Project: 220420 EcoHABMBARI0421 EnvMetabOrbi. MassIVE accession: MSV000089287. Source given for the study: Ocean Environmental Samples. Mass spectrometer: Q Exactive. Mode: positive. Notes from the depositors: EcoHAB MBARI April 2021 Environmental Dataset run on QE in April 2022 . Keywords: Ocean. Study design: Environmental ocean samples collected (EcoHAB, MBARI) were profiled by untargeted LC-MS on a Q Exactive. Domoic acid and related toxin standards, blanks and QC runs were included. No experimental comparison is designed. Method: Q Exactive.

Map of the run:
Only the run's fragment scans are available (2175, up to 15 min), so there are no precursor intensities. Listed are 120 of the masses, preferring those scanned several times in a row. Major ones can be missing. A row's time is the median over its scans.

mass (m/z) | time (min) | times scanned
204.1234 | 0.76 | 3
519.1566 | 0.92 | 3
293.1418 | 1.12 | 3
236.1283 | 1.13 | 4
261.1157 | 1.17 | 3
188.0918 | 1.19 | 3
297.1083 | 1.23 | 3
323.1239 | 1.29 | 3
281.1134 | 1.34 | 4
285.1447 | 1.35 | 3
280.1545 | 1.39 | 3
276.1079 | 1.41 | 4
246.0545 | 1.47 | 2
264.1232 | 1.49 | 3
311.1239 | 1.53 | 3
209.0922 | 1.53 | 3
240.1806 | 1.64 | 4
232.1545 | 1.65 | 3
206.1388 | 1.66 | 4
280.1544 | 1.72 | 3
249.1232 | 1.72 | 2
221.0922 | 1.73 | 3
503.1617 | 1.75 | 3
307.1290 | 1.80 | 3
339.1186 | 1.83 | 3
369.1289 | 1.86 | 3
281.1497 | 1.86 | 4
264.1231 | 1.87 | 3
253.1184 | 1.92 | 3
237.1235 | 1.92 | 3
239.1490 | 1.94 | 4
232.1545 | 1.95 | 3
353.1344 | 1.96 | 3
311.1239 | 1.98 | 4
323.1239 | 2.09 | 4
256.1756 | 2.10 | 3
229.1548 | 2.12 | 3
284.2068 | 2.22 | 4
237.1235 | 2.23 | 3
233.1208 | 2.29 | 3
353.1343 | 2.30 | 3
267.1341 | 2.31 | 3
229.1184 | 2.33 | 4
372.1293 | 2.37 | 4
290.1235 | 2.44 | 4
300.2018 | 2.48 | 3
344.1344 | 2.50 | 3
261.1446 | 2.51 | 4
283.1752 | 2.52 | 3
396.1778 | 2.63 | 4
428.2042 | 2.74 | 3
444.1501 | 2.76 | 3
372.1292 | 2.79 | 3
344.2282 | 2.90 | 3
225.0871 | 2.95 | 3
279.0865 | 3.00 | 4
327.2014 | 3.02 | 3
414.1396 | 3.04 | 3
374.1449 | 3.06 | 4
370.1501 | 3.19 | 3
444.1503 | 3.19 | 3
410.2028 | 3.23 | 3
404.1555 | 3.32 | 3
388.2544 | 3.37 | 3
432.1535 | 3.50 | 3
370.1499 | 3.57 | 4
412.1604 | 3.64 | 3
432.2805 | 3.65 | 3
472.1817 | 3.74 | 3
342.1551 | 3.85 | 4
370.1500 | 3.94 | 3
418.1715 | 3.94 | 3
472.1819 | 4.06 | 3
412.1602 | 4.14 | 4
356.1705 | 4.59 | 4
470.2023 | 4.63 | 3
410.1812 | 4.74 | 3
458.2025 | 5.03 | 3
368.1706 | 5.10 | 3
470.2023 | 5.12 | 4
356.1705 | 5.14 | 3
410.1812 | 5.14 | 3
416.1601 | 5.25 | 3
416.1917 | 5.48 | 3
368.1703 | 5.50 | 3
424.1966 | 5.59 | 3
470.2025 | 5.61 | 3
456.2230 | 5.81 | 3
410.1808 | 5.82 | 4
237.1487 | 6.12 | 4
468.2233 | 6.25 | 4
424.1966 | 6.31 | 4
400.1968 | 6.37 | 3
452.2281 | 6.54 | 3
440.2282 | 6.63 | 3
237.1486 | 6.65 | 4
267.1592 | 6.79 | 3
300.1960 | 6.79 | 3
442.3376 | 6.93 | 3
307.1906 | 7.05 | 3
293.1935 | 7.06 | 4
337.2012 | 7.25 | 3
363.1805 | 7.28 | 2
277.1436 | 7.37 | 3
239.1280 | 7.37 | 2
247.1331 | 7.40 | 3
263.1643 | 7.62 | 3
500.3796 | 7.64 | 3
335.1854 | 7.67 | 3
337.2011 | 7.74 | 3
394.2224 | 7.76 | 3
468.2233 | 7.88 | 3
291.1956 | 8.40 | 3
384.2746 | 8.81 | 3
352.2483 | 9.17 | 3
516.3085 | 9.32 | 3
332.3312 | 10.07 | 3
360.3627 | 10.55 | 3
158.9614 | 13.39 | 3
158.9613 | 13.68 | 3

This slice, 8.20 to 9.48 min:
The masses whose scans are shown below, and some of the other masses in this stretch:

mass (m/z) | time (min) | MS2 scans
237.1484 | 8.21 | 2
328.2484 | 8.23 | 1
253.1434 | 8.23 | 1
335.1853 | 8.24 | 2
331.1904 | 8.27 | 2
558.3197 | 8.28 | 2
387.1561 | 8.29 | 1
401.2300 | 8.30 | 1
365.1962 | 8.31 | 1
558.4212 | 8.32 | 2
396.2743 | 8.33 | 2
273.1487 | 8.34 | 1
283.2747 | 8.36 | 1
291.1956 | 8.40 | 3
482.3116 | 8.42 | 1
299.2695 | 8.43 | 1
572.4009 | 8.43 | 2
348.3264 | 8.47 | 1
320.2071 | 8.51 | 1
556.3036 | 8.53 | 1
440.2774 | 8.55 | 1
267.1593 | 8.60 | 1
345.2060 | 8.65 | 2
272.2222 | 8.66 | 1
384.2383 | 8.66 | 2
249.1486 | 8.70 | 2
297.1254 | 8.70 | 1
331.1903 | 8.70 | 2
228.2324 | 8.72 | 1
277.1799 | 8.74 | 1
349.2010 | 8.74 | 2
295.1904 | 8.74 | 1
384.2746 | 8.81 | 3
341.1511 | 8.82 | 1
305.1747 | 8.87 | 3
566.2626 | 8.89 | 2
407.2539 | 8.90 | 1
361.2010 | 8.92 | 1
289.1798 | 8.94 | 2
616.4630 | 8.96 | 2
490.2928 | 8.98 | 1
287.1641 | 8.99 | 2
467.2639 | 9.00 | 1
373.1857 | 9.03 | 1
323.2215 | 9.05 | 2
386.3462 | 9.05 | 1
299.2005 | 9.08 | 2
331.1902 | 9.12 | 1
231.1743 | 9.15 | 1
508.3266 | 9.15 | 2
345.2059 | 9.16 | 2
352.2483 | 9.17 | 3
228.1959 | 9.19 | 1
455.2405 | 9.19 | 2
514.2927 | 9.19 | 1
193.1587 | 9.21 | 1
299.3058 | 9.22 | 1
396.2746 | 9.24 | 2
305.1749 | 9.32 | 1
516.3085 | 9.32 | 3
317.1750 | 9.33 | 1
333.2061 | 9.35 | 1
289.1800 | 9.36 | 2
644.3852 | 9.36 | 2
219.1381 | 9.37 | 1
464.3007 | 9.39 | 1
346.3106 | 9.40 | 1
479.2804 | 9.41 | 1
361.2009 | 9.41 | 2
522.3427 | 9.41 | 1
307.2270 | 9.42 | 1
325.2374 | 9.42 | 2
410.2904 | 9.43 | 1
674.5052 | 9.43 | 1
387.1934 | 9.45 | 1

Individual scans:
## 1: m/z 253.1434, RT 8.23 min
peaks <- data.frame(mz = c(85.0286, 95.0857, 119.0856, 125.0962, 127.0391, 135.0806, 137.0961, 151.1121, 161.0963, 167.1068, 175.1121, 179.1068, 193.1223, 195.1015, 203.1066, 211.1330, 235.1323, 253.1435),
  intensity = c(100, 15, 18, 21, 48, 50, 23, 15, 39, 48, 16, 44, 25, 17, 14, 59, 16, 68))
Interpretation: Formula C14H20O4 ([M+H]+), rings plus double bonds: 5. No structure assigned.
Peaks: 85.0286 = C4H5O2+ (C10H16O2 lost); 95.0857 = C7H11+ (C7H10O4 lost); 119.0856 = C9H11+ (C5H10O4 lost); 125.0962 = C8H13O+ (C6H8O3 lost); 127.0391 = C6H7O3+ (C8H14O lost); 135.0806 = C9H11O+ (C5H10O3 lost); 137.0961 = C9H13O+ (C5H8O3 lost); 151.1121 = C10H15O+ (C4H6O3 lost); 161.0963 = C11H13O+ (C3H8O3 lost); 167.1068 = C10H15O2+ (C4H6O2 lost); 175.1121 = C12H15O+ (C2H6O3 lost); 179.1068 = C11H15O2+ (C3H6O2 lost); 193.1223 = C12H17O2+ (C2H4O2 lost); 195.1015 = C11H15O3+ (C3H6O lost); 203.1066 = C13H15O2+; 211.1330 = C12H19O3+ (C2H2O lost); 235.1323 = C14H19O3+ (H2O lost); 253.1435 = C14H21O4+ (precursor)

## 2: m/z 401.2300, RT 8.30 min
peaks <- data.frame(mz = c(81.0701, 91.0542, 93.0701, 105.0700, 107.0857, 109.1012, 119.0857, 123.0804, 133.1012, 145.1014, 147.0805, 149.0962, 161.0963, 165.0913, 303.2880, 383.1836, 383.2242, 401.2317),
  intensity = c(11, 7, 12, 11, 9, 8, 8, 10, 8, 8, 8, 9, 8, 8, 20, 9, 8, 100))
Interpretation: C22H34NaO5+; most likely C22H34O5 as [M+Na]+. No structure assigned. A better scan would help confirm this.
Peaks: 81.0701 = C6H9+; 91.0542 = C7H7+; 93.0701 = C7H9+; 105.0700 = C8H9+; 107.0857 = C8H11+; 109.1012 = C8H13+; 119.0857 = C9H11+; 123.0804 = C8H11O+; 133.1012 = C10H13+; 145.1014 = C11H13+; 147.0805 = C10H11O+; 149.0962 = C10H13O+; 161.0963 = C11H13O+; 165.0913 = C10H13O2+; 401.2317 = C22H34NaO5+ (precursor)

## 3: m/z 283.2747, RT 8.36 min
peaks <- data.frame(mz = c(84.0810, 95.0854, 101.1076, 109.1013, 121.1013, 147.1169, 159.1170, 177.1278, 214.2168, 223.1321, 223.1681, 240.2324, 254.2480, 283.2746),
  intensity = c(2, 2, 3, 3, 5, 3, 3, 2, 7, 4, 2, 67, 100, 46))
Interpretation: Ion formula C17H35N2O+; adduct and structure open.
Peaks: 121.1013 = C9H13+; 214.2168 = C13H28NO+ (C4H7N lost); 240.2324 = C15H30NO+ (C2H5N lost); 254.2480 = C16H32NO+ (CH3N lost); 283.2746 = C17H35N2O+ (precursor)

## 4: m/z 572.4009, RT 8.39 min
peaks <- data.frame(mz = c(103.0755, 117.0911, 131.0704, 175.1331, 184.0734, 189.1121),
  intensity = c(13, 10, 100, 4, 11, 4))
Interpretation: C27H58NO11+; most likely C27H54O11 as [M+NH4]+. No structure assigned. Class: Organooxygen compounds.
Peaks: 103.0755 = C5H11O2+; 117.0911 = C6H13O2+; 131.0704 = C6H11O3+
Ranked candidates for C27H54O11 [M+NH4]+: CC(O)COC(C)COC(C)COC(C)COC(C)COC(C)COC(C)COC(C)COC(C)C(=O)O (in silico) 0.21; CC(O)COC(C)COC(C)COC(C)C(=O)OC(C)COC(C)COC(C)COC(C)COC(C)CO 0.06; CC(O)COC(C)COC(C)COC(C)COC(C)COC(C)COC(C)COC(C)COCCC(=O)O 0.04; other 0.69

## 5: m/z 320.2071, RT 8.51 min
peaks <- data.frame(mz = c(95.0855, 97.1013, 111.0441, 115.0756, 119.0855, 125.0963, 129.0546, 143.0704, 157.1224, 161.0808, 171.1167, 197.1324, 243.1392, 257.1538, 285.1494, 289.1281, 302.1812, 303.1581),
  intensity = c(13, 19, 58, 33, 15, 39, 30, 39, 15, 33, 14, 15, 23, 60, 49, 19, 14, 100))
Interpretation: Low-mass fragments fit 161.0808 C7H13O4+, 157.1224 C9H17O2+, 143.0704 C7H11O3+, 129.0546 C6H9O3+, 125.0963 C8H13O+, 119.0855 C9H11+, 115.0756 C6H11O2+, 111.0441 C6H7O2+, 97.1013 C7H13+, 95.0855 C7H11+. Formula: undetermined. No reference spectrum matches.

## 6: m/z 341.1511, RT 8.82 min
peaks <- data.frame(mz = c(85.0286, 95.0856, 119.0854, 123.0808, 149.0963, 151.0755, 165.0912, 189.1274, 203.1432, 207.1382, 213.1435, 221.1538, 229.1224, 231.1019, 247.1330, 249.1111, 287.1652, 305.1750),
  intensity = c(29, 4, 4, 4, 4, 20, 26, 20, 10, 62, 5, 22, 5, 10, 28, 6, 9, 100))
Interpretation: Neutral losses: HCl to 305.1750. Low-mass fragments fit 165.0912 C10H13O2+, 151.0755 C9H11O2+, 85.0286 C4H5O2+. Formula: undetermined. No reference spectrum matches.

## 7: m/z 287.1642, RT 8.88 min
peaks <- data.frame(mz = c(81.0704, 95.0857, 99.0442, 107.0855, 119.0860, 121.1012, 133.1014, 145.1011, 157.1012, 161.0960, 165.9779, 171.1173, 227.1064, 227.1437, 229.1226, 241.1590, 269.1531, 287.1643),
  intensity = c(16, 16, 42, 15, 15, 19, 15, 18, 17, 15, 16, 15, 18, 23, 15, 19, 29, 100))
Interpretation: Ion formula C18H23O3+; adduct and structure open.
Peaks: 81.0704 = C6H9+; 95.0857 = C7H11+ (C11H12O3 lost); 99.0442 = C5H7O2+ (C13H16O lost); 107.0855 = C8H11+ (C10H12O3 lost); 119.0860 = C9H11+ (C9H12O3 lost); 121.1012 = C9H13+ (C9H10O3 lost); 133.1014 = C10H13+ (C8H10O3 lost); 145.1011 = C11H13+ (C7H10O3 lost); 157.1012 = C12H13+ (C6H10O3 lost); 161.0960 = C11H13O+ (C7H10O2 lost); 171.1173 = C13H15+ (C5H8O3 lost); 227.1064 = C15H15O2+ (C3H8O lost); 227.1437 = C16H19O+ (C2H4O2 lost); 229.1226 = C15H17O2+ (C3H6O lost); 241.1590 = C17H21O+ (CH2O2 lost); 269.1531 = C18H21O2+ (H2O lost); 287.1643 = C18H23O3+ (precursor)

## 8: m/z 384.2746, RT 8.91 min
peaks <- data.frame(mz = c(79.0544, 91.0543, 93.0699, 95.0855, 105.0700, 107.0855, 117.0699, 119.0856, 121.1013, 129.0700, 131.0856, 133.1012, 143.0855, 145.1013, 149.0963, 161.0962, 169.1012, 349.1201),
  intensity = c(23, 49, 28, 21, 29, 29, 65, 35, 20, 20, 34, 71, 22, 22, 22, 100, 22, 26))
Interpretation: C21H38NO5+; most likely C21H34O5 as [M+NH4]+. No structure assigned.
Peaks: 79.0544 = C6H7+; 91.0543 = C7H7+; 93.0699 = C7H9+; 95.0855 = C7H11+; 105.0700 = C8H9+; 107.0855 = C8H11+; 117.0699 = C9H9+; 119.0856 = C9H11+; 121.1013 = C9H13+; 129.0700 = C10H9+; 131.0856 = C10H11+; 133.1012 = C10H13+; 143.0855 = C11H11+; 145.1013 = C11H13+; 149.0963 = C10H13O+; 161.0962 = C11H13O+; 169.1012 = C13H13+

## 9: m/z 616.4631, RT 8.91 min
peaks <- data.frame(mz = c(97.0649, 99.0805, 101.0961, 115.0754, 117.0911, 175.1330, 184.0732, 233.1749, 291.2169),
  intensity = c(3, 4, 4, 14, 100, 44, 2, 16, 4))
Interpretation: PPG (10), CC(O)COC(C)COC(C)COC(C)COC(C)COC(C)COC(C)COC(C)COC(C)COC(C)CO or a close isomer (C30H62O11, [M+NH4]+).
Peaks: 99.0805 = C6H11O+; 115.0754 = C6H11O2+; 117.0911 = C6H13O2+; 175.1330 = C9H19O3+; 233.1749 = C12H25O4+
Ranked candidates for C30H62O11 [M+NH4]+: PPG (10), CC(O)COC(C)COC(C)COC(C)COC(C)COC(C)COC(C)COC(C)COC(C)COC(C)CO 0.48; CC(O)COC(C)COC(C)COC(C)COC(C)COCC(C)OCC(C)OCC(C)OCC(C)OCC(C)O 0.10; other 0.42

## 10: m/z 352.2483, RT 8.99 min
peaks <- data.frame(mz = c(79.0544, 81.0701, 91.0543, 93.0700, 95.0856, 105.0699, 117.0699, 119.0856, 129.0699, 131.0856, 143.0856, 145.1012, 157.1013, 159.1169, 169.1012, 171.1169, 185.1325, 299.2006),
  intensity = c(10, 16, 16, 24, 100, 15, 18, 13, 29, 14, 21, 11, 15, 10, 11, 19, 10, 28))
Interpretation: C20H34NO4+; most likely C20H30O4 as [M+NH4]+. No structure assigned.
Peaks: 79.0544 = C6H7+; 81.0701 = C6H9+; 91.0543 = C7H7+; 93.0700 = C7H9+; 95.0856 = C7H11+; 105.0699 = C8H9+; 117.0699 = C9H9+; 119.0856 = C9H11+; 129.0699 = C10H9+; 131.0856 = C10H11+; 143.0856 = C11H11+; 145.1012 = C11H13+; 157.1013 = C12H13+; 159.1169 = C12H15+ (C8H19NO4 lost); 169.1012 = C13H13+; 171.1169 = C13H15+; 185.1325 = C14H17+; 299.2006 = C20H27O2+ (2 H2O + NH3 lost)

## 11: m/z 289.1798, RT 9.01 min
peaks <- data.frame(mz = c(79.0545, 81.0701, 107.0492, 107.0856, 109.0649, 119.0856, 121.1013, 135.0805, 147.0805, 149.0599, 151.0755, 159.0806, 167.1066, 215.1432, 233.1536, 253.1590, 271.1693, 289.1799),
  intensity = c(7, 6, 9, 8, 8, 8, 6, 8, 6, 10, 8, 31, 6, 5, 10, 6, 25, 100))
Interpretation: Ion formula C18H25O3+; adduct and structure open. May be an in-source fragment.
Peaks: 79.0545 = C6H7+; 81.0701 = C6H9+; 107.0492 = C7H7O+ (C11H18O2 lost); 107.0856 = C8H11+ (C10H14O3 lost); 109.0649 = C7H9O+ (C11H16O2 lost); 119.0856 = C9H11+ (C9H14O3 lost); 121.1013 = C9H13+ (C9H12O3 lost); 135.0805 = C9H11O+ (C9H14O2 lost); 147.0805 = C10H11O+ (C8H14O2 lost); 149.0599 = C9H9O2+ (C9H16O lost); 151.0755 = C9H11O2+ (C9H14O lost); 159.0806 = C11H11O+ (C7H14O2 lost); 167.1066 = C10H15O2+ (C8H10O lost); 215.1432 = C15H19O+ (C3H6O2 lost); 233.1536 = C15H21O2+ (C3H4O lost); 253.1590 = C18H21O+ (2 H2O lost); 271.1693 = C18H23O2+ (H2O lost); 289.1799 = C18H25O3+ (precursor)

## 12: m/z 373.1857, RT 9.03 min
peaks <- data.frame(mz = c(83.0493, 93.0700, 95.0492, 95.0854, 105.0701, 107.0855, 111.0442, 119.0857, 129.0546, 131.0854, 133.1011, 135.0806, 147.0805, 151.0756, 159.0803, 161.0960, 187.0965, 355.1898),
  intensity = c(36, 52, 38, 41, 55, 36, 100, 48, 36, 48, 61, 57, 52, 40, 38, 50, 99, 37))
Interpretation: Best ion formula, uncertain: C18H29O8+.
Peaks: 83.0493 = C5H7O+; 93.0700 = C7H9+; 95.0492 = C6H7O+; 95.0854 = C7H11+; 105.0701 = C8H9+; 107.0855 = C8H11+; 111.0442 = C6H7O2+; 119.0857 = C9H11+; 129.0546 = C6H9O3+; 131.0854 = C10H11+; 133.1011 = C10H13+; 135.0806 = C9H11O+; 147.0805 = C10H11O+; 151.0756 = C9H11O2+; 159.0803 = C11H11O+; 161.0960 = C11H13O+; 187.0965 = C9H15O4+ (C9H14O4 lost)

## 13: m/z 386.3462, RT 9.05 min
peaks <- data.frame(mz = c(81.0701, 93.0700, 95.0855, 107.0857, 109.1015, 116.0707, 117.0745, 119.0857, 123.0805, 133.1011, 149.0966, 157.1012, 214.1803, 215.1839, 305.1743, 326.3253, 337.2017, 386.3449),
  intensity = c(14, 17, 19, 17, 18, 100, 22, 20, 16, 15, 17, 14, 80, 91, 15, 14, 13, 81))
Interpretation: C22H45N2O3+; most likely C22H44N2O3 as [M+H]+. No structure assigned. The selected precursor is its M+1 isotope peak.

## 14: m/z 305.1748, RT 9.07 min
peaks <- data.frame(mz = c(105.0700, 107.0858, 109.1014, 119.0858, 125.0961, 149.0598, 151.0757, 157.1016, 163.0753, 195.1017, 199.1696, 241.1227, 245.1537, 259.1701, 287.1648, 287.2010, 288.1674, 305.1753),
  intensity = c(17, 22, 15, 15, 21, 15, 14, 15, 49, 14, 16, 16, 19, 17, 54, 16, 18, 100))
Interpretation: Ion formula C18H25O4+; adduct and structure open.
Peaks: 105.0700 = C8H9+; 107.0858 = C8H11+ (C10H14O4 lost); 109.1014 = C8H13+ (C10H12O4 lost); 119.0858 = C9H11+ (C9H14O4 lost); 125.0961 = C8H13O+ (C10H12O3 lost); 149.0598 = C9H9O2+ (C9H16O2 lost); 151.0757 = C9H11O2+ (C9H14O2 lost); 157.1016 = C12H13+ (C6H12O4 lost); 163.0753 = C10H11O2+ (C8H14O2 lost); 195.1017 = C11H15O3+ (C7H10O lost); 241.1227 = C16H17O2+; 245.1537 = C16H21O2+ (C2H4O2 lost); 259.1701 = C17H23O2+ (CH2O2 lost); 287.1648 = C18H23O3+ (H2O lost); 305.1753 = C18H25O4+ (precursor)

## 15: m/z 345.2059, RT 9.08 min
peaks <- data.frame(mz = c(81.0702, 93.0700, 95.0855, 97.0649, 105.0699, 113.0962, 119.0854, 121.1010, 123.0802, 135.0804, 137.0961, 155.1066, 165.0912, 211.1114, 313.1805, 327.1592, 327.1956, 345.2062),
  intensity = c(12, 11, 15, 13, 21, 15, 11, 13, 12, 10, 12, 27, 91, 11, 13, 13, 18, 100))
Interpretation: Ion formula C21H29O4+; adduct and structure open.
Peaks: 81.0702 = C6H9+; 93.0700 = C7H9+; 95.0855 = C7H11+; 97.0649 = C6H9O+; 105.0699 = C8H9+; 113.0962 = C7H13O+; 119.0854 = C9H11+; 121.1010 = C9H13+; 123.0802 = C8H11O+; 135.0804 = C9H11O+; 137.0961 = C9H13O+; 155.1066 = C9H15O2+ (C12H14O2 lost); 165.0912 = C10H13O2+ (C11H16O2 lost); 211.1114 = C15H15O+ (C6H14O3 lost); 313.1805 = C20H25O3+ (CH4O lost); 327.1956 = C21H27O3+ (H2O lost); 345.2062 = C21H29O4+ (precursor)

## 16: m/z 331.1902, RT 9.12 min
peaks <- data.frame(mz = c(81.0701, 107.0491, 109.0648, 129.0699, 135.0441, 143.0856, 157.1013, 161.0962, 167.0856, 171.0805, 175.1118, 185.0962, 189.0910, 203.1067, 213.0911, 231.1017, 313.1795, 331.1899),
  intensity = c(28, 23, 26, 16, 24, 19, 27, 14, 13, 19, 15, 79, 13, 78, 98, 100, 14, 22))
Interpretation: Ion formula C20H27O4+; adduct and structure open.
Peaks: 81.0701 = C6H9+; 107.0491 = C7H7O+; 109.0648 = C7H9O+; 129.0699 = C10H9+; 135.0441 = C8H7O2+ (C12H20O2 lost); 143.0856 = C11H11+ (C9H16O4 lost); 157.1013 = C12H13+ (C8H14O4 lost); 161.0962 = C11H13O+ (C9H14O3 lost); 167.0856 = C13H11+ (C7H16O4 lost); 171.0805 = C12H11O+ (C8H16O3 lost); 175.1118 = C12H15O+ (C8H12O3 lost); 185.0962 = C13H13O+ (C7H14O3 lost); 189.0910 = C12H13O2+ (C8H14O2 lost); 203.1067 = C13H15O2+ (C7H12O2 lost); 213.0911 = C14H13O2+ (C6H14O2 lost); 231.1017 = C14H15O3+ (C6H12O lost); 313.1795 = C20H25O3+ (H2O lost); 331.1899 = C20H27O4+ (precursor)

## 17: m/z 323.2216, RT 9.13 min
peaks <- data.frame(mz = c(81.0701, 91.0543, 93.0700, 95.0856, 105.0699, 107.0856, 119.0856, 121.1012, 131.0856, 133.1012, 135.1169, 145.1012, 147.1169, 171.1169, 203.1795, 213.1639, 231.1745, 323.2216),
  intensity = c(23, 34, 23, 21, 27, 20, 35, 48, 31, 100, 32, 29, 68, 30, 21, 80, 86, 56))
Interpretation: Ion formula C19H31O4+; adduct and structure open.
Peaks: 81.0701 = C6H9+; 91.0543 = C7H7+; 93.0700 = C7H9+; 95.0856 = C7H11+; 105.0699 = C8H9+; 107.0856 = C8H11+; 119.0856 = C9H11+; 121.1012 = C9H13+; 131.0856 = C10H11+ (C9H20O4 lost); 133.1012 = C10H13+ (C9H18O4 lost); 135.1169 = C10H15+ (C9H16O4 lost); 145.1012 = C11H13+ (C8H18O4 lost); 147.1169 = C11H15+ (C8H16O4 lost); 171.1169 = C13H15+; 203.1795 = C15H23+ (C4H8O4 lost); 213.1639 = C16H21+; 231.1745 = C16H23O+ (C3H8O3 lost); 323.2216 = C19H31O4+ (precursor)

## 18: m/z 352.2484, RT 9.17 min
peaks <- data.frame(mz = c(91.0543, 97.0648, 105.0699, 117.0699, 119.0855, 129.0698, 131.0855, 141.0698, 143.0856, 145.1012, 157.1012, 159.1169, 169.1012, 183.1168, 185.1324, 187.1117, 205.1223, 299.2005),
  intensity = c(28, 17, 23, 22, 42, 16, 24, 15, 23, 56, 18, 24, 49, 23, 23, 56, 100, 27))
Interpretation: C20H34NO4+; most likely C20H30O4 as [M+NH4]+. No structure assigned.
Peaks: 91.0543 = C7H7+; 97.0648 = C6H9O+; 105.0699 = C8H9+; 117.0699 = C9H9+; 119.0855 = C9H11+; 129.0698 = C10H9+; 131.0855 = C10H11+; 141.0698 = C11H9+; 143.0856 = C11H11+; 145.1012 = C11H13+; 157.1012 = C12H13+; 159.1169 = C12H15+ (C8H19NO4 lost); 169.1012 = C13H13+; 183.1168 = C14H15+; 185.1324 = C14H17+; 187.1117 = C13H15O+; 205.1223 = C13H17O2+ (C7H17NO2 lost); 299.2005 = C20H27O2+ (2 H2O + NH3 lost)

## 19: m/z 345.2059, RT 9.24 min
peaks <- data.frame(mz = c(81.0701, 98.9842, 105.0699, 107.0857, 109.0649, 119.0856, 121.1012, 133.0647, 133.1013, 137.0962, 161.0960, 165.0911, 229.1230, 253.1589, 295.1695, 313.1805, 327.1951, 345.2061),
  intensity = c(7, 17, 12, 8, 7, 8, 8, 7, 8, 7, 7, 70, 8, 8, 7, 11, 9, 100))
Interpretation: Ion formula C21H29O4+; adduct and structure open.
Peaks: 81.0701 = C6H9+; 105.0699 = C8H9+; 107.0857 = C8H11+; 109.0649 = C7H9O+; 119.0856 = C9H11+; 121.1012 = C9H13+; 133.0647 = C9H9O+; 133.1013 = C10H13+; 137.0962 = C9H13O+; 161.0960 = C11H13O+ (C10H16O3 lost); 165.0911 = C10H13O2+ (C11H16O2 lost); 229.1230 = C15H17O2+ (C6H12O2 lost); 253.1589 = C18H21O+ (C3H8O3 lost); 295.1695 = C20H23O2+; 313.1805 = C20H25O3+ (CH4O lost); 327.1951 = C21H27O3+ (H2O lost); 345.2061 = C21H29O4+ (precursor)

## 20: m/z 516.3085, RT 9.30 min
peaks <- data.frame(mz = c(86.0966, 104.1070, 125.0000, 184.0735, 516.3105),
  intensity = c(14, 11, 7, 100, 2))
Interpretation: LPC 18:4, C26H46NO7P, [M+H]+; lysophosphatidylcholine by its class-specific fragments.
Peaks: 86.0966 = C5H12N+; 104.1070 = C5H14NO+; 125.0000 = C2H6O4P+; 184.0735 = C5H15NO4P+; 516.3105 = C26H47NO7P+ (precursor)

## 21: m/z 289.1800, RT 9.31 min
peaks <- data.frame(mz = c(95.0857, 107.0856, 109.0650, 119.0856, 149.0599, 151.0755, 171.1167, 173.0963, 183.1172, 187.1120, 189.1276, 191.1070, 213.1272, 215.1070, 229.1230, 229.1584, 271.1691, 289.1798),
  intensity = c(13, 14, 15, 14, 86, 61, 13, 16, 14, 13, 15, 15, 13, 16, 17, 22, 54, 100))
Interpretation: Ion formula C18H25O3+; adduct and structure open. May be an in-source fragment.
Peaks: 95.0857 = C7H11+ (C11H14O3 lost); 107.0856 = C8H11+ (C10H14O3 lost); 109.0650 = C7H9O+ (C11H16O2 lost); 119.0856 = C9H11+ (C9H14O3 lost); 149.0599 = C9H9O2+ (C9H16O lost); 151.0755 = C9H11O2+ (C9H14O lost); 171.1167 = C13H15+ (C5H10O3 lost); 173.0963 = C12H13O+ (C6H12O2 lost); 183.1172 = C14H15+ (C4H10O3 lost); 187.1120 = C13H15O+ (C5H10O2 lost); 189.1276 = C13H17O+ (C5H8O2 lost); 191.1070 = C12H15O2+ (C6H10O lost); 213.1272 = C15H17O+ (C3H8O2 lost); 215.1070 = C14H15O2+ (C4H10O lost); 229.1230 = C15H17O2+ (C3H8O lost); 229.1584 = C16H21O+ (C2H4O2 lost); 271.1691 = C18H23O2+ (H2O lost); 289.1798 = C18H25O3+ (precursor)

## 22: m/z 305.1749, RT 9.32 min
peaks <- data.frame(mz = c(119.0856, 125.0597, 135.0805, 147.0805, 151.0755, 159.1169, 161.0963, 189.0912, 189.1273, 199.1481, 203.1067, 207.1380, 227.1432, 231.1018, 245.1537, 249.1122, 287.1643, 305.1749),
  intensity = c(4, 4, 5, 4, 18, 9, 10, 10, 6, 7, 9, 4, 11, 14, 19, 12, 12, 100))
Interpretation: Ion formula C18H25O4+; adduct and structure open.
Peaks: 119.0856 = C9H11+ (C9H14O4 lost); 125.0597 = C7H9O2+ (C11H16O2 lost); 135.0805 = C9H11O+ (C9H14O3 lost); 147.0805 = C10H11O+ (C8H14O3 lost); 151.0755 = C9H11O2+ (C9H14O2 lost); 159.1169 = C12H15+ (C6H10O4 lost); 161.0963 = C11H13O+ (C7H12O3 lost); 189.0912 = C12H13O2+ (C6H12O2 lost); 189.1273 = C13H17O+ (C5H8O3 lost); 199.1481 = C15H19+ (C3H6O4 lost); 203.1067 = C13H15O2+ (C5H10O2 lost); 207.1380 = C13H19O2+ (C5H6O2 lost); 227.1432 = C16H19O+ (C2H6O3 lost); 231.1018 = C14H15O3+ (C4H10O lost); 245.1537 = C16H21O2+ (C2H4O2 lost); 249.1122 = C14H17O4+ (C4H8 lost); 287.1643 = C18H23O3+ (H2O lost); 305.1749 = C18H25O4+ (precursor)

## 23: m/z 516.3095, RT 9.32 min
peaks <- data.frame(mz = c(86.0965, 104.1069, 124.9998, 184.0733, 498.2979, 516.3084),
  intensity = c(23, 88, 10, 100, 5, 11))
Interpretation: lysophosphatidylcholine; LPC 18:4; C26H46NO7P; [M+H]+.
Peaks: 86.0965 = C5H12N+; 104.1069 = C5H14NO+; 124.9998 = C2H6O4P+; 184.0733 = C5H15NO4P+; 498.2979 = C26H45NO6P+ (H2O lost); 516.3084 = C26H47NO7P+ (precursor)

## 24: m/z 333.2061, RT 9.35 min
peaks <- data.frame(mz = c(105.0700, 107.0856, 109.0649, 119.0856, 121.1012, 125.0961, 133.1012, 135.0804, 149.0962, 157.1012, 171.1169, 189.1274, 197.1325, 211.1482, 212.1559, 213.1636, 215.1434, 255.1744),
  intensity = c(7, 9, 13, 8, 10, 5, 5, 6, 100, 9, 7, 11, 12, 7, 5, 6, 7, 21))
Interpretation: Ion formula C20H29O4+; adduct and structure open.
Peaks: 105.0700 = C8H9+; 107.0856 = C8H11+; 109.0649 = C7H9O+; 119.0856 = C9H11+; 121.1012 = C9H13+; 125.0961 = C8H13O+; 133.1012 = C10H13+; 135.0804 = C9H11O+ (C11H18O3 lost); 149.0962 = C10H13O+ (C10H16O3 lost); 157.1012 = C12H13+ (C8H16O4 lost); 171.1169 = C13H15+ (C7H14O4 lost); 189.1274 = C13H17O+ (C7H12O3 lost); 197.1325 = C15H17+ (C5H12O4 lost); 211.1482 = C16H19+ (C4H10O4 lost); 213.1636 = C16H21+ (C4H8O4 lost); 215.1434 = C15H19O+ (C5H10O3 lost); 255.1744 = C18H23O+ (C2H6O3 lost)

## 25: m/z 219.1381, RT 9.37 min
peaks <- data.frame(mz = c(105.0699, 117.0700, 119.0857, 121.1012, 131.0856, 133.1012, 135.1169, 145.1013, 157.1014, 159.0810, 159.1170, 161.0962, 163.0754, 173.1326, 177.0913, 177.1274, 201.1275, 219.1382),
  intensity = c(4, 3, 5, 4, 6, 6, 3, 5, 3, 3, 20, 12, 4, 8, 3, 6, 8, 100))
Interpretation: Ion formula C14H19O2+; adduct and structure open.
Peaks: 105.0699 = C8H9+ (C6H10O2 lost); 117.0700 = C9H9+ (C5H10O2 lost); 119.0857 = C9H11+ (C5H8O2 lost); 121.1012 = C9H13+ (C5H6O2 lost); 131.0856 = C10H11+ (C4H8O2 lost); 133.1012 = C10H13+ (C4H6O2 lost); 135.1169 = C10H15+ (C4H4O2 lost); 145.1013 = C11H13+ (C3H6O2 lost); 157.1014 = C12H13+ (C2H6O2 lost); 159.0810 = C11H11O+ (C3H8O lost); 159.1170 = C12H15+ (C2H4O2 lost); 161.0962 = C11H13O+ (C3H6O lost); 163.0754 = C10H11O2+ (C4H8 lost); 173.1326 = C13H17+ (CH2O2 lost); 177.0913 = C11H13O2+ (C3H6 lost); 177.1274 = C12H17O+ (C2H2O lost); 201.1275 = C14H17O+ (H2O lost); 219.1382 = C14H19O2+ (precursor)

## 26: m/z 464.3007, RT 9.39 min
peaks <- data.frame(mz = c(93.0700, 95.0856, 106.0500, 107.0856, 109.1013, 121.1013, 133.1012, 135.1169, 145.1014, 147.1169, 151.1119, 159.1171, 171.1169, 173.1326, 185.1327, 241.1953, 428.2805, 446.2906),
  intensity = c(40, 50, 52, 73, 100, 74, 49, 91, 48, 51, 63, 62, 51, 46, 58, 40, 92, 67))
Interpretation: Ion formula C26H42NO6+; adduct and structure open.
Peaks: 93.0700 = C7H9+; 95.0856 = C7H11+; 106.0500 = C3H8NO3+; 107.0856 = C8H11+; 109.1013 = C8H13+; 121.1013 = C9H13+; 133.1012 = C10H13+; 135.1169 = C10H15+; 145.1014 = C11H13+; 147.1169 = C11H15+; 151.1119 = C10H15O+; 159.1171 = C12H15+; 171.1169 = C13H15+; 173.1326 = C13H17+; 185.1327 = C14H17+; 241.1953 = C18H25+; 428.2805 = C26H38NO4+ (2 H2O lost); 446.2906 = C26H40NO5+ (H2O lost)

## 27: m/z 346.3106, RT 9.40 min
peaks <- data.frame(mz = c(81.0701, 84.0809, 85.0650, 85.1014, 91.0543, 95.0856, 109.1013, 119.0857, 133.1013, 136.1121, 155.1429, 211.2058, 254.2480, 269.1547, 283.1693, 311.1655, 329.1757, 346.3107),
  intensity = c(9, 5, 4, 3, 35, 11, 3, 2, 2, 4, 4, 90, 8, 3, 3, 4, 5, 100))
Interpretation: C23H40NO+; most likely C23H40NO as [M]+. No structure assigned. Class: Benzene and substituted derivatives.
Peaks: 81.0701 = C6H9+; 84.0809 = C5H10N+; 85.0650 = C5H9O+; 91.0543 = C7H7+; 95.0856 = C7H11+; 136.1121 = C9H14N+; 155.1429 = C10H19O+ (C13H21N lost); 211.2058 = C14H27O+ (C9H13N lost); 254.2480 = C16H32NO+ (C7H8 lost); 346.3107 = C23H40NO+ (precursor)
Ranked candidates for C23H40NO [M]+: CCCCCCCCCCC(=O)CCC[N+](C)(C)Cc1ccccc1 (in silico) 0.17; other 0.83

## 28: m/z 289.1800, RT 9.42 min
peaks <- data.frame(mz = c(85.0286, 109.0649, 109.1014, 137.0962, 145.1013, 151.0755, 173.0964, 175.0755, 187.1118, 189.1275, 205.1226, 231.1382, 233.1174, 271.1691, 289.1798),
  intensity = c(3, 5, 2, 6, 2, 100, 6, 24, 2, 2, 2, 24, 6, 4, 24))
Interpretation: Ion formula C18H25O3+; adduct and structure open. May be an in-source fragment.
Peaks: 109.0649 = C7H9O+ (C11H16O2 lost); 137.0962 = C9H13O+ (C9H12O2 lost); 151.0755 = C9H11O2+ (C9H14O lost); 173.0964 = C12H13O+ (C6H12O2 lost); 175.0755 = C11H11O2+ (C7H14O lost); 231.1382 = C15H19O2+ (C3H6O lost); 233.1174 = C14H17O3+ (C4H8 lost); 289.1798 = C18H25O3+ (precursor)

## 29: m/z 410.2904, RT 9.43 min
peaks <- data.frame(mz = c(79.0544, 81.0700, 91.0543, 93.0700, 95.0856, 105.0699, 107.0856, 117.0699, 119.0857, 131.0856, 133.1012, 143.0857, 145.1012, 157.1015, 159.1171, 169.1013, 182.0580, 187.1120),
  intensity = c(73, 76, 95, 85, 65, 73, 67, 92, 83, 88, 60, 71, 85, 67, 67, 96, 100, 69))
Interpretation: C23H40NO5+; most likely C23H36O5 as [M+NH4]+. No structure assigned.
Peaks: 79.0544 = C6H7+; 81.0700 = C6H9+; 91.0543 = C7H7+; 93.0700 = C7H9+; 95.0856 = C7H11+; 105.0699 = C8H9+; 107.0856 = C8H11+; 117.0699 = C9H9+; 119.0857 = C9H11+; 131.0856 = C10H11+; 133.1012 = C10H13+; 143.0857 = C11H11+; 145.1012 = C11H13+; 157.1015 = C12H13+; 159.1171 = C12H15+; 169.1013 = C13H13+; 182.0580 = C9H10O4+•; 187.1120 = C13H15O+

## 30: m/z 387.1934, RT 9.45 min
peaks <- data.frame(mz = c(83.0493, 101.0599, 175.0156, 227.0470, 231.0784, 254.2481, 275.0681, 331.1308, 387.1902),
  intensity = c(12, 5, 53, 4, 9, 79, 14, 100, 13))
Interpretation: Ion formula C21H32KO4+; adduct and structure open. This ion alone may not settle the call.
Peaks: 83.0493 = C5H7O+; 101.0599 = C5H9O2+; 175.0156 = C8H8KO2+; 227.0470 = C12H12KO2+ (C9H20O2 lost); 231.0784 = C12H16KO2+ (C9H16O2 lost); 275.0681 = C13H16KO4+ (C8H16 lost); 331.1308 = C17H24KO4+ (C4H8 lost); 387.1902 = C21H32KO4+ (precursor)

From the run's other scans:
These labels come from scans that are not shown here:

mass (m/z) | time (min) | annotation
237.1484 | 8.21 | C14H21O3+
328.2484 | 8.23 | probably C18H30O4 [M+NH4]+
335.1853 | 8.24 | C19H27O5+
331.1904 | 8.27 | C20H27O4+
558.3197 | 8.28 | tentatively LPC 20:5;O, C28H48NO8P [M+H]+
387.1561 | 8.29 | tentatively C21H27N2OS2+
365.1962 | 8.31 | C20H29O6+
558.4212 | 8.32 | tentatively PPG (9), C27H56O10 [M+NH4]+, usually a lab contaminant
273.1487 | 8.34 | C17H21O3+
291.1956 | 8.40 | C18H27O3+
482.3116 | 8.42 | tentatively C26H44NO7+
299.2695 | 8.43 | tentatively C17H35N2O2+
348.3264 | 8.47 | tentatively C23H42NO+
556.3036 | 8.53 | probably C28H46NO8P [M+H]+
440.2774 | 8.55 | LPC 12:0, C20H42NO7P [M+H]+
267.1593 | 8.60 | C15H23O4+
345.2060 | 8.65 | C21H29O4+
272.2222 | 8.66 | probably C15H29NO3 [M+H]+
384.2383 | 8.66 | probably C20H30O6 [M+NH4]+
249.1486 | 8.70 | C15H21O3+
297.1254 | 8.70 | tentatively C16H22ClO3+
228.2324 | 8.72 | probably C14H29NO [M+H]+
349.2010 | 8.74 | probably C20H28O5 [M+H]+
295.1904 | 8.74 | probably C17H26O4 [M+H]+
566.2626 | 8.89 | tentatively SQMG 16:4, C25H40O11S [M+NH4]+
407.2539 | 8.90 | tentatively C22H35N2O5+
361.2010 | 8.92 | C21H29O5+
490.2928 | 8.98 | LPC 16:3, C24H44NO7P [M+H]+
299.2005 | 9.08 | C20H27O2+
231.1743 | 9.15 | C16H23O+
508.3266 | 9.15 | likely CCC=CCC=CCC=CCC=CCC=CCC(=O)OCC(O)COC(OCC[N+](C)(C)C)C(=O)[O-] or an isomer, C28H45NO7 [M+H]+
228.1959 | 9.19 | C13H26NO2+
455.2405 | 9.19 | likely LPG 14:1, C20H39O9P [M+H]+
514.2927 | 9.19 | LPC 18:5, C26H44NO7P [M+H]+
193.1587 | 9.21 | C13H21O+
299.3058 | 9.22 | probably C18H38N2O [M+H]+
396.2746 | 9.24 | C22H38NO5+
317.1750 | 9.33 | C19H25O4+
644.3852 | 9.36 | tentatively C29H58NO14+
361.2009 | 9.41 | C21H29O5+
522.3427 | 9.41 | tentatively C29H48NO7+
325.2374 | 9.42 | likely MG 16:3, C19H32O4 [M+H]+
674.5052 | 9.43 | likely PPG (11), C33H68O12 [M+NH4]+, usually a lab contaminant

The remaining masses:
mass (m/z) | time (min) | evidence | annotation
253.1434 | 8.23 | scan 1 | probably C14H20O4 [M+H]+
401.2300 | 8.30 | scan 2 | probably C22H34O5 [M+Na]+
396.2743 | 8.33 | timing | probably [M+NH4]+ of the molecule that gives 401.2300 (C22H34O5)
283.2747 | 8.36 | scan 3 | C17H35N2O+
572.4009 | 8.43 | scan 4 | probably C27H54O11 [M+NH4]+
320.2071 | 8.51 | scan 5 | no label
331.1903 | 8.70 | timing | probably [M+H-H2O]+ of the molecule that gives 349.2010 (C20H28O5)
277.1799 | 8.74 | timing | probably [M+H-H2O]+ of the molecule that gives 295.1904 (C17H26O4)
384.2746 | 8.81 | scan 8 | probably C21H34O5 [M+NH4]+
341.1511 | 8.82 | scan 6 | no label
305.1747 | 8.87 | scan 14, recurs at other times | C18H25O4+ (perhaps background, or a peak's tail)
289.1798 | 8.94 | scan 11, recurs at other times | C18H25O3+ (perhaps background, or a peak's tail)
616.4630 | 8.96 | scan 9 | PPG (10) or an isomer, C30H62O11 [M+NH4]+, usually a lab contaminant
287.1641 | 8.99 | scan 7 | C18H23O3+
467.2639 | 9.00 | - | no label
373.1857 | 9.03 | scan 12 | tentatively C18H29O8+
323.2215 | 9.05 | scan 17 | C19H31O4+
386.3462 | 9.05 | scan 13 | perhaps an isotope peak of C22H45N2O3+
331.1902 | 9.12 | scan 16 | C20H27O4+
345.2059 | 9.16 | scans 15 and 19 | C21H29O4+
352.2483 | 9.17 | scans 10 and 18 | probably C20H30O4 [M+NH4]+
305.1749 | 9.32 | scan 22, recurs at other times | C18H25O4+ (perhaps background, or a peak's tail)
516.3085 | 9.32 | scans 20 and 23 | LPC 18:4, C26H46NO7P [M+H]+
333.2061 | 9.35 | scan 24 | C20H29O4+
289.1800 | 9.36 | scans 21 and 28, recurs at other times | C18H25O3+ (perhaps background, or a peak's tail)
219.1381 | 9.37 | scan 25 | C14H19O2+
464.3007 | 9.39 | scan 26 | C26H42NO6+
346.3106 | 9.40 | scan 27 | probably C23H40NO [M]+
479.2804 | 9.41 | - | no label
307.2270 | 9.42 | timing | probably [M+H-H2O]+ of the molecule that gives 325.2374 (likely MG 16:3)
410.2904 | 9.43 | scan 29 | probably C23H36O5 [M+NH4]+
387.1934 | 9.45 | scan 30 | probably C21H32KO4+

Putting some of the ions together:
- At 8.30 min, 2 masses probably come from one molecule, C22H34O5: 401.2300 [M+Na]+ and 396.2743 [M+NH4]+.
- At 8.74 min, 2 masses probably come from one molecule, C20H28O5: 349.2010 [M+H]+ and 331.1903 [M+H-H2O]+.
- At 8.74 min, 2 masses probably come from one molecule, C17H26O4: 295.1904 [M+H]+ and 277.1799 [M+H-H2O]+.
- At 9.42 min, 2 masses probably come from one molecule, likely MG 16:3 (C19H32O4): 325.2374 [M+H]+ and 307.2270 [M+H-H2O]+.